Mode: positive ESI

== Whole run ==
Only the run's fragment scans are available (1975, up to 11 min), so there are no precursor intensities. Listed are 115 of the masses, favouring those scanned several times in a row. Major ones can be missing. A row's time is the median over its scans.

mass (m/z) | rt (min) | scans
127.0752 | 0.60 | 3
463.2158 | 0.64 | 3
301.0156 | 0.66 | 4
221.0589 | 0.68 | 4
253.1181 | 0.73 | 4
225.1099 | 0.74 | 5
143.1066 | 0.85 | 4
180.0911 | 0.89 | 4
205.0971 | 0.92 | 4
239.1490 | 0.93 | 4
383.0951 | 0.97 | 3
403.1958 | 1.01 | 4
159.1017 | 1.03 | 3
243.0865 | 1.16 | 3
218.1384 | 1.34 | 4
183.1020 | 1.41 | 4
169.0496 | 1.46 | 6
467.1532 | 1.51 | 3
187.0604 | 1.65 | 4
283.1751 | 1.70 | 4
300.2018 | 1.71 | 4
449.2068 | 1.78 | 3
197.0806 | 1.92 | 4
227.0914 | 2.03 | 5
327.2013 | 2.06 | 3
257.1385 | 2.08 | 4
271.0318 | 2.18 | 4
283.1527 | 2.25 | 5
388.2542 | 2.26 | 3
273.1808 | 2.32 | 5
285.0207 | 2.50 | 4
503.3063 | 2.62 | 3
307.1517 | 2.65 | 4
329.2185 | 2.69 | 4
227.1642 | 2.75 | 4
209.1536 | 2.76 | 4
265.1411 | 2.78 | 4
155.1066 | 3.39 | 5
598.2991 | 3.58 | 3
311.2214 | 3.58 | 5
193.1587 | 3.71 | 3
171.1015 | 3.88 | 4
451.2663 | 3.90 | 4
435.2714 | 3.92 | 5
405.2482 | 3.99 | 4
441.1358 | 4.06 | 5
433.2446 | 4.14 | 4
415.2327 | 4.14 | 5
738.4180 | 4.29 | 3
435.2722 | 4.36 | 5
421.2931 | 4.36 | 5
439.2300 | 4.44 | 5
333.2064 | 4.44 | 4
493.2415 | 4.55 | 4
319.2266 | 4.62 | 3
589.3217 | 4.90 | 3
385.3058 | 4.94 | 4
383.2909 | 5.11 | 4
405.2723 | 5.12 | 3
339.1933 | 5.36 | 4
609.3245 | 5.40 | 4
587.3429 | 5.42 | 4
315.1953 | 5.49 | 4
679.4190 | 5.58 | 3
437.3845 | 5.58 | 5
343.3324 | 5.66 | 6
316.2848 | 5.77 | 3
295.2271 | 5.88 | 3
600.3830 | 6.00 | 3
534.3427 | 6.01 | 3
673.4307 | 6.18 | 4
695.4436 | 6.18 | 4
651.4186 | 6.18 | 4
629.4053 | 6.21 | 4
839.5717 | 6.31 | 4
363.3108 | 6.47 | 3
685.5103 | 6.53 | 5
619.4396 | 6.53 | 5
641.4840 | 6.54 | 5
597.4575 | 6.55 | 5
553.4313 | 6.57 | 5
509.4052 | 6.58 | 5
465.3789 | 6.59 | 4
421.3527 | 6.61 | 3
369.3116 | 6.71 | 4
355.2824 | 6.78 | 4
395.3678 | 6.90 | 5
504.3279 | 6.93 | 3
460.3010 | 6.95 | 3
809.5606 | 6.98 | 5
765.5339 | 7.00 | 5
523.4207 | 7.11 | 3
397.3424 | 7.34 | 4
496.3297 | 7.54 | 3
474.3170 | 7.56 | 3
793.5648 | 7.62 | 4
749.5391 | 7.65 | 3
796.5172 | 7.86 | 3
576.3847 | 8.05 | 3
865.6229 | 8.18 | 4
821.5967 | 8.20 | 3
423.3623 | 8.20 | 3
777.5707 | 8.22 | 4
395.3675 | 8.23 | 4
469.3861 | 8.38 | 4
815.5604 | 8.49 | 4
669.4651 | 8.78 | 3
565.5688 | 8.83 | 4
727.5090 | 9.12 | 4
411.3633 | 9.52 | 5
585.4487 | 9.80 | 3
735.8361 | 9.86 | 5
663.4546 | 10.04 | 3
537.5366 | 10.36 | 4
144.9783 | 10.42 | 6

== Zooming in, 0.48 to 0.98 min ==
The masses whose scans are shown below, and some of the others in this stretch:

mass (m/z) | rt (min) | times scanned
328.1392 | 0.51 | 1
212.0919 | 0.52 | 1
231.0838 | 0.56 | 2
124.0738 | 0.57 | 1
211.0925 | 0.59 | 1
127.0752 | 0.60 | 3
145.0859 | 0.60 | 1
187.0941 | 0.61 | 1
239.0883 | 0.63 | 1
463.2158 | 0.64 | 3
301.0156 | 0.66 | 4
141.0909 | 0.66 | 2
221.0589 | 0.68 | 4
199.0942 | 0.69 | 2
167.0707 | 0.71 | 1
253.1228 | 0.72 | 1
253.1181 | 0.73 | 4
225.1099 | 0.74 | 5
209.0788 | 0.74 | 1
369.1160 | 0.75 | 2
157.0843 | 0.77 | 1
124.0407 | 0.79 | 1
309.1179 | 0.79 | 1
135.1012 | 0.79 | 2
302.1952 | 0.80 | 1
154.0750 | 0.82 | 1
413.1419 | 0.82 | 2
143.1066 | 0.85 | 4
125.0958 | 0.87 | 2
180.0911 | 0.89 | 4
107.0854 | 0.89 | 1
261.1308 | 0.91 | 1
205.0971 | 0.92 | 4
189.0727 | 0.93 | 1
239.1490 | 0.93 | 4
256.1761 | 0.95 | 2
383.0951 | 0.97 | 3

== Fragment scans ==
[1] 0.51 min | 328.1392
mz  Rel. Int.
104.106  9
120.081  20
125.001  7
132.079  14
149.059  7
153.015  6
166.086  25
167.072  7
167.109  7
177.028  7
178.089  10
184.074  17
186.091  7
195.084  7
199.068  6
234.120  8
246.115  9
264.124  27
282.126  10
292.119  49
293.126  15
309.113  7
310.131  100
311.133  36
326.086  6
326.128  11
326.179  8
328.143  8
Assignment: The ion is C15H22NO7+.

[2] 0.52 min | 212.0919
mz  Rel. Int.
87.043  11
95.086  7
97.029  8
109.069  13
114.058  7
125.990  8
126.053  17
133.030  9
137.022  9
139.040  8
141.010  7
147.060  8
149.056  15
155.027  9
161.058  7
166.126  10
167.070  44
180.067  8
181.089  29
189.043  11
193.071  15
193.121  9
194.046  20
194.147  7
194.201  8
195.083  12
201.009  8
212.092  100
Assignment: Ion formula probably C10H14NO4+.

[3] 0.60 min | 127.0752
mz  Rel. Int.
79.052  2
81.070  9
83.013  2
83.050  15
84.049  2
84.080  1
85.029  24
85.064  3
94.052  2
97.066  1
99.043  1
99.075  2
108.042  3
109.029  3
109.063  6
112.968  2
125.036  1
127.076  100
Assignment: The ion is C7H11O2+. This scan alone may not settle the call.

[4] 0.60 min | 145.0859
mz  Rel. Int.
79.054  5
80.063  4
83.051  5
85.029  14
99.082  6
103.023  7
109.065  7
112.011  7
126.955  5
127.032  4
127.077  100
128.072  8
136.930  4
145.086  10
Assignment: The ion is C7H13O3+. This scan alone may not settle the call.

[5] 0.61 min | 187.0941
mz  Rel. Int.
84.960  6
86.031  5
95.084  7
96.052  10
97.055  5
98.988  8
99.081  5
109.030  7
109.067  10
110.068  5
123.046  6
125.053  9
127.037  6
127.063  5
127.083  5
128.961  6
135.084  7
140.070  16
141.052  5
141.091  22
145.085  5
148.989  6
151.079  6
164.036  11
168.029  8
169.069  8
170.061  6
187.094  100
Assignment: Precursor loses C2H6O to 141.052. Fragments with one fitting formula: 140.070 C7H10NO2+. Formula: undetermined. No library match.

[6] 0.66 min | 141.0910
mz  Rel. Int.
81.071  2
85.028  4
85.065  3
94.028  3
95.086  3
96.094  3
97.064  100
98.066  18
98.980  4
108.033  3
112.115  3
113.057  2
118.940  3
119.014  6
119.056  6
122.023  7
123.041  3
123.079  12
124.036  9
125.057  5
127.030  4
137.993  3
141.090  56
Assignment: The ion is C8H13O2+. This scan alone may not settle the call.
Peak assignments:
m/z 141.090 precursor
m/z 97.064 C6H9O+
m/z 85.028 C4H5O2+

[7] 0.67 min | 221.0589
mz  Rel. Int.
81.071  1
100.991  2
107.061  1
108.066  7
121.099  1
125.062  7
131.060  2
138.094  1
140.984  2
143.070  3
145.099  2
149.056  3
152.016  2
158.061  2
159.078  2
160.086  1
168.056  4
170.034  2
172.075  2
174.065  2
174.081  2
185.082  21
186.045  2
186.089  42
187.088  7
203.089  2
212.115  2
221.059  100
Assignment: Ion C10H10ClN4+, likely [M+H]+ of C10H9ClN4; structure open. This scan alone may not settle the call.
Peak assignments:
m/z 221.059 precursor
m/z 186.089 C10H10N4+•
m/z 185.082 C10H9N4+

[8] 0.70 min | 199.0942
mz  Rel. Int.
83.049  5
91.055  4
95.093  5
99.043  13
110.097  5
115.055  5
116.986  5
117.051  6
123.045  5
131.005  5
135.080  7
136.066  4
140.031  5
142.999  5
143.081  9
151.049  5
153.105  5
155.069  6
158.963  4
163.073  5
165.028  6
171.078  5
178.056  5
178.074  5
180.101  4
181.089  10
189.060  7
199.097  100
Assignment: Precursor loses 2 H2O to 163.073. Fragments with one fitting formula: 143.081 C6H11N2O2+. Formula: undetermined. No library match.

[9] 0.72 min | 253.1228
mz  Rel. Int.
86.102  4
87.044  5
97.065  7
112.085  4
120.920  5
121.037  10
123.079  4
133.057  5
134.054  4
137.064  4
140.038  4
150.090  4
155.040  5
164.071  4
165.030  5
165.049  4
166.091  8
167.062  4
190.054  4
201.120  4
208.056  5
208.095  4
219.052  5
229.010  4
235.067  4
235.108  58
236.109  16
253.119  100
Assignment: Fragments with one fitting formula: 87.044 C4H7O2+. Formula: undetermined. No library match.

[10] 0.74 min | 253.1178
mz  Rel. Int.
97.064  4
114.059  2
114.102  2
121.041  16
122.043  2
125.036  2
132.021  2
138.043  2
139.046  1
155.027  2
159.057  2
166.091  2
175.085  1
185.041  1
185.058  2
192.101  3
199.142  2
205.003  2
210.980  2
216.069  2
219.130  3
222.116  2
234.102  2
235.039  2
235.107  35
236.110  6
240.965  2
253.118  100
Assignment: Ion formula probably C12H17N2O4+.
Peak assignments:
m/z 253.118 precursor
m/z 235.107 C12H15N2O3+
m/z 192.101 C11H14NO2+
m/z 97.064 C6H9O+

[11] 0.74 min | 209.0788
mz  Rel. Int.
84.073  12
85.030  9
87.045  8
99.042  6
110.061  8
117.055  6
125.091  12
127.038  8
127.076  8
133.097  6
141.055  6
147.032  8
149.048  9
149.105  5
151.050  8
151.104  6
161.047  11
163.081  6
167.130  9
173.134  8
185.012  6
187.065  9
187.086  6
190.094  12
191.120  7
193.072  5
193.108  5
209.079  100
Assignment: The ion is C9H14NaO4+. Another ion of the same compound would help confirm this.

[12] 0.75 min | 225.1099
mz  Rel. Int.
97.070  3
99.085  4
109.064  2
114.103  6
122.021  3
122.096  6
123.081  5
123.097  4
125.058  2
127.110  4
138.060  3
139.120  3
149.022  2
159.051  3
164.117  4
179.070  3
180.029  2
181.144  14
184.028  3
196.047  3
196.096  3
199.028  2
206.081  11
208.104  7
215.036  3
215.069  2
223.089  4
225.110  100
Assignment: Fragments with one fitting formula: 164.117 C9H14N3+, 122.096 C8H12N+. Formula: undetermined. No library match.

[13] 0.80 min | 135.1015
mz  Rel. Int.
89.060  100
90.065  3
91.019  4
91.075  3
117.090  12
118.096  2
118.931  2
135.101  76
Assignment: [M+H]+ of C6H14O3, probably 2-(2-Ethoxyethoxy)ethanol, CCOCCOCCO. Likely class: Organooxygen compounds.
Possible structures for C6H14O3 [M+H]+ (probability):
2-(2-Ethoxyethoxy)ethanol, CCOCCOCCO (80%)
something else (20%)
Peak assignments:
m/z 135.101 precursor
m/z 117.090 C6H13O2+
m/z 89.060 C4H9O2+

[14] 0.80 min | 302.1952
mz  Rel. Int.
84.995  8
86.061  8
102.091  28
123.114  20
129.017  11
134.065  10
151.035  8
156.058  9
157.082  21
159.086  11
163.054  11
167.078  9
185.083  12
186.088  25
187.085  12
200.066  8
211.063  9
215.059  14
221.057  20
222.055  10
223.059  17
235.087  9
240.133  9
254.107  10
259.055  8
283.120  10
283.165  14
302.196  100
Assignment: The ion is C15H28NO5+. This scan alone may not settle the call.

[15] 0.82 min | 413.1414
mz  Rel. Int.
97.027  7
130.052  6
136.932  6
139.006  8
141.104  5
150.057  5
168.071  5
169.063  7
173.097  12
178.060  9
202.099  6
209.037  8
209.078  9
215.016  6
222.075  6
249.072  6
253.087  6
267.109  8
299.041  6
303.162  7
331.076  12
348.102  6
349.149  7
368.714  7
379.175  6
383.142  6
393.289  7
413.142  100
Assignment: Ion formula probably C17H26NaO10+. Another ion of the same compound would help confirm this.

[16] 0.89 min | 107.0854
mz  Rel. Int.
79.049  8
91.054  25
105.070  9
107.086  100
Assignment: The ion is C8H11+.
Peak assignments:
m/z 107.086 precursor
m/z 91.054 C7H7+

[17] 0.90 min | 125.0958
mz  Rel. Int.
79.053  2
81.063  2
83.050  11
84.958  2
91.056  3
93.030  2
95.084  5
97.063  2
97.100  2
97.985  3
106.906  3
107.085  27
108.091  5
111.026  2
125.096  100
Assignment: Ion C8H13O+, likely [M+H]+ of C8H12O; structure open. This scan alone may not settle the call.
Possible structures for C8H12O [M+H]+ (probability):
2-butylfuran, CCCCc1ccco1 (36%)
2,3-Dimethyl-2-cyclohexen-1-one, CC1=C(C)C(=O)CCC1 (9%)
something else (55%)
Peak assignments:
m/z 125.096 precursor
m/z 107.085 C8H11+
m/z 97.100 C7H13+
m/z 95.084 C7H11+

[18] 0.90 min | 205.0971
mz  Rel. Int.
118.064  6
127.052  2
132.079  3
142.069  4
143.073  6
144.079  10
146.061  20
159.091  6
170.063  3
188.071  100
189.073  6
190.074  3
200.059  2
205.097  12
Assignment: [M+H]+, C11H12N2O2, NC(Cc1c[nH]c2ccccc12)C(=O)O, Tryptophan [level 2] The spectrum does not separate it from O=C(O)CNCc1c[nH]c2ccccc12. Class: Organoheterocyclic compounds / Indoles and derivatives.
Peak assignments:
m/z 205.097 precursor
m/z 188.071 C11H10NO2+
m/z 159.091 C10H11N2+
m/z 146.061 C9H8NO+
m/z 118.064 C8H8N+

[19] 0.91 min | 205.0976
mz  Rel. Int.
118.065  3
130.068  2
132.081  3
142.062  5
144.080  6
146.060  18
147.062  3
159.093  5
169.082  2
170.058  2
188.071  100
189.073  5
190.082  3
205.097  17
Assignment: Putatively Tryptophan (C11H12N2O2, [M+H]+): NC(Cc1c[nH]c2ccccc12)C(=O)O Alternative with the same formula: O=C(O)CNCc1c[nH]c2ccccc12. Compound class: Organoheterocyclic compounds > Indoles and derivatives.
Peak assignments:
m/z 205.097 precursor
m/z 188.071 C11H10NO2+
m/z 146.060 C9H8NO+
m/z 144.080 C10H10N+
m/z 132.081 C9H10N+
m/z 118.065 C8H8N+

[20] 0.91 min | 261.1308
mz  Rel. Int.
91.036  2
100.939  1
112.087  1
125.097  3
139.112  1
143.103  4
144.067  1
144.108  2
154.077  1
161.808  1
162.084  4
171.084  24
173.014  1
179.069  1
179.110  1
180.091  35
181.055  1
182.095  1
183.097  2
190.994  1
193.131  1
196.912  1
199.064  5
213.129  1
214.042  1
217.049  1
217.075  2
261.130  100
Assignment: The ion is C10H22NaO6+. Another ion of the same compound would help confirm this.

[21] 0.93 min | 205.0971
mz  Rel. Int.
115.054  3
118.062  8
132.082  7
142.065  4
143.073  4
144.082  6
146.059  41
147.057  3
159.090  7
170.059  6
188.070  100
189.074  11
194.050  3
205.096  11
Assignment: [M+H]+ of C11H12N2O2, probably Tryptophan, NC(Cc1c[nH]c2ccccc12)C(=O)O. Likely class: Indoles and derivatives. This scan alone may not settle the call.
Possible structures for C11H12N2O2 [M+H]+ (probability):
Tryptophan, NC(Cc1c[nH]c2ccccc12)C(=O)O (87%)
something else (13%)
Peak assignments:
m/z 205.096 precursor
m/z 188.070 C11H10NO2+
m/z 170.059 C11H8NO+

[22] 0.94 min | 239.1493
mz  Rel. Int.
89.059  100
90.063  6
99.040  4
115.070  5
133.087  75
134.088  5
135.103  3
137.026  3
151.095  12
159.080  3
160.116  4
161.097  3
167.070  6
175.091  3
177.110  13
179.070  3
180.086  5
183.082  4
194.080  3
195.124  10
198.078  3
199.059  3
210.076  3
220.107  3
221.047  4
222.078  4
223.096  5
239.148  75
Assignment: [M+H]+ of C10H22O6, probably pentaethylene glycol, OCCOCCOCCOCCOCCO. Likely class: Organooxygen compounds. This scan alone may not settle the call.
Possible structures for C10H22O6 [M+H]+ (probability):
pentaethylene glycol, OCCOCCOCCOCCOCCO (82%)
something else (18%)
Peak assignments:
m/z 239.148 precursor
m/z 133.087 C6H13O3+
m/z 89.059 C4H9O2+

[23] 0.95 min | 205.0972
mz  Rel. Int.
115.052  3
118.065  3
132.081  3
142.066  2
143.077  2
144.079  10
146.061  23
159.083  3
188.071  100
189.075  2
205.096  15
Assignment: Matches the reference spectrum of Tryptophan. Formula C11H12N2O2, ion [M+H]+, structure NC(Cc1c[nH]c2ccccc12)C(=O)O. Alternative with the same formula: O=C(O)CNCc1c[nH]c2ccccc12. Compound class: Organoheterocyclic compounds / Indoles and derivatives.
Peak assignments:
m/z 205.096 precursor
m/z 188.071 C11H10NO2+
m/z 132.081 C9H10N+
m/z 118.065 C8H8N+

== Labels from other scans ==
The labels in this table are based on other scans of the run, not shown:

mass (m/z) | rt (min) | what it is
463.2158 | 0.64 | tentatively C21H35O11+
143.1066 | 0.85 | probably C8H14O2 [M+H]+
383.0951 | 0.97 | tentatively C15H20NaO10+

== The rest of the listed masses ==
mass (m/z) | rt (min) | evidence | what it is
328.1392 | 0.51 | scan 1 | probably C15H22NO7+
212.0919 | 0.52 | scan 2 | tentatively C10H14NO4+
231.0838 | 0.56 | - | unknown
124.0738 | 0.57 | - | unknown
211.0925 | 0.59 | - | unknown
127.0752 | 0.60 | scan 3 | probably C7H11O2+
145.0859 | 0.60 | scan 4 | probably C7H13O3+
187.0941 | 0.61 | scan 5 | unknown
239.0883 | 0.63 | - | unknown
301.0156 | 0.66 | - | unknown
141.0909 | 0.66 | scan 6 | probably C8H13O2+
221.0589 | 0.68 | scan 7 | probably C10H9ClN4 [M+H]+
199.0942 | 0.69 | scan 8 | unknown
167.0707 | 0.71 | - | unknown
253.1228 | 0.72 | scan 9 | unknown
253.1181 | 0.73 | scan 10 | tentatively C12H17N2O4+
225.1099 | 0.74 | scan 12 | unknown
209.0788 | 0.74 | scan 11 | probably C9H14NaO4+
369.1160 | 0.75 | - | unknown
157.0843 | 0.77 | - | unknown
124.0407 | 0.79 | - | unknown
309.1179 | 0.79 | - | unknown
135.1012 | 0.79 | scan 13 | likely 2-(2-Ethoxyethoxy)ethanol, C6H14O3 [M+H]+, usually a lab contaminant
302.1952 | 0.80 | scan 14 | probably C15H28NO5+
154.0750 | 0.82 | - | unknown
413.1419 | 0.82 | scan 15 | tentatively C17H26NaO10+
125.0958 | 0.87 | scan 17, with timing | probably [M+H-H2O]+ of the molecule that gives 143.1066 (C8H14O2)
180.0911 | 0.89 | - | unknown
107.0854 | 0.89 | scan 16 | C8H11+
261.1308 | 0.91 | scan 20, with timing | probably [M+Na]+ of the molecule that gives 239.1490 (likely pentaethylene glycol), usually a lab contaminant
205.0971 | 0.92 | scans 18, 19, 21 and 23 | putatively Tryptophan or an isomer, C11H12N2O2 [M+H]+
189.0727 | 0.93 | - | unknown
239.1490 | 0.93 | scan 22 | likely pentaethylene glycol, C10H22O6 [M+H]+, usually a lab contaminant
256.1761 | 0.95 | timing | probably [M+NH4]+ of the molecule that gives 239.1490 (likely pentaethylene glycol), usually a lab contaminant

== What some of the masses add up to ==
- At 0.85 min, 2 masses probably come from one molecule, C8H14O2: 143.1066 [M+H]+ and 125.0958 [M+H-H2O]+.
- At 0.93 min, 3 masses probably come from one molecule, likely pentaethylene glycol (C10H22O6), usually a lab contaminant: 239.1490 [M+H]+, 261.1308 [M+Na]+ and 256.1761 [M+NH4]+.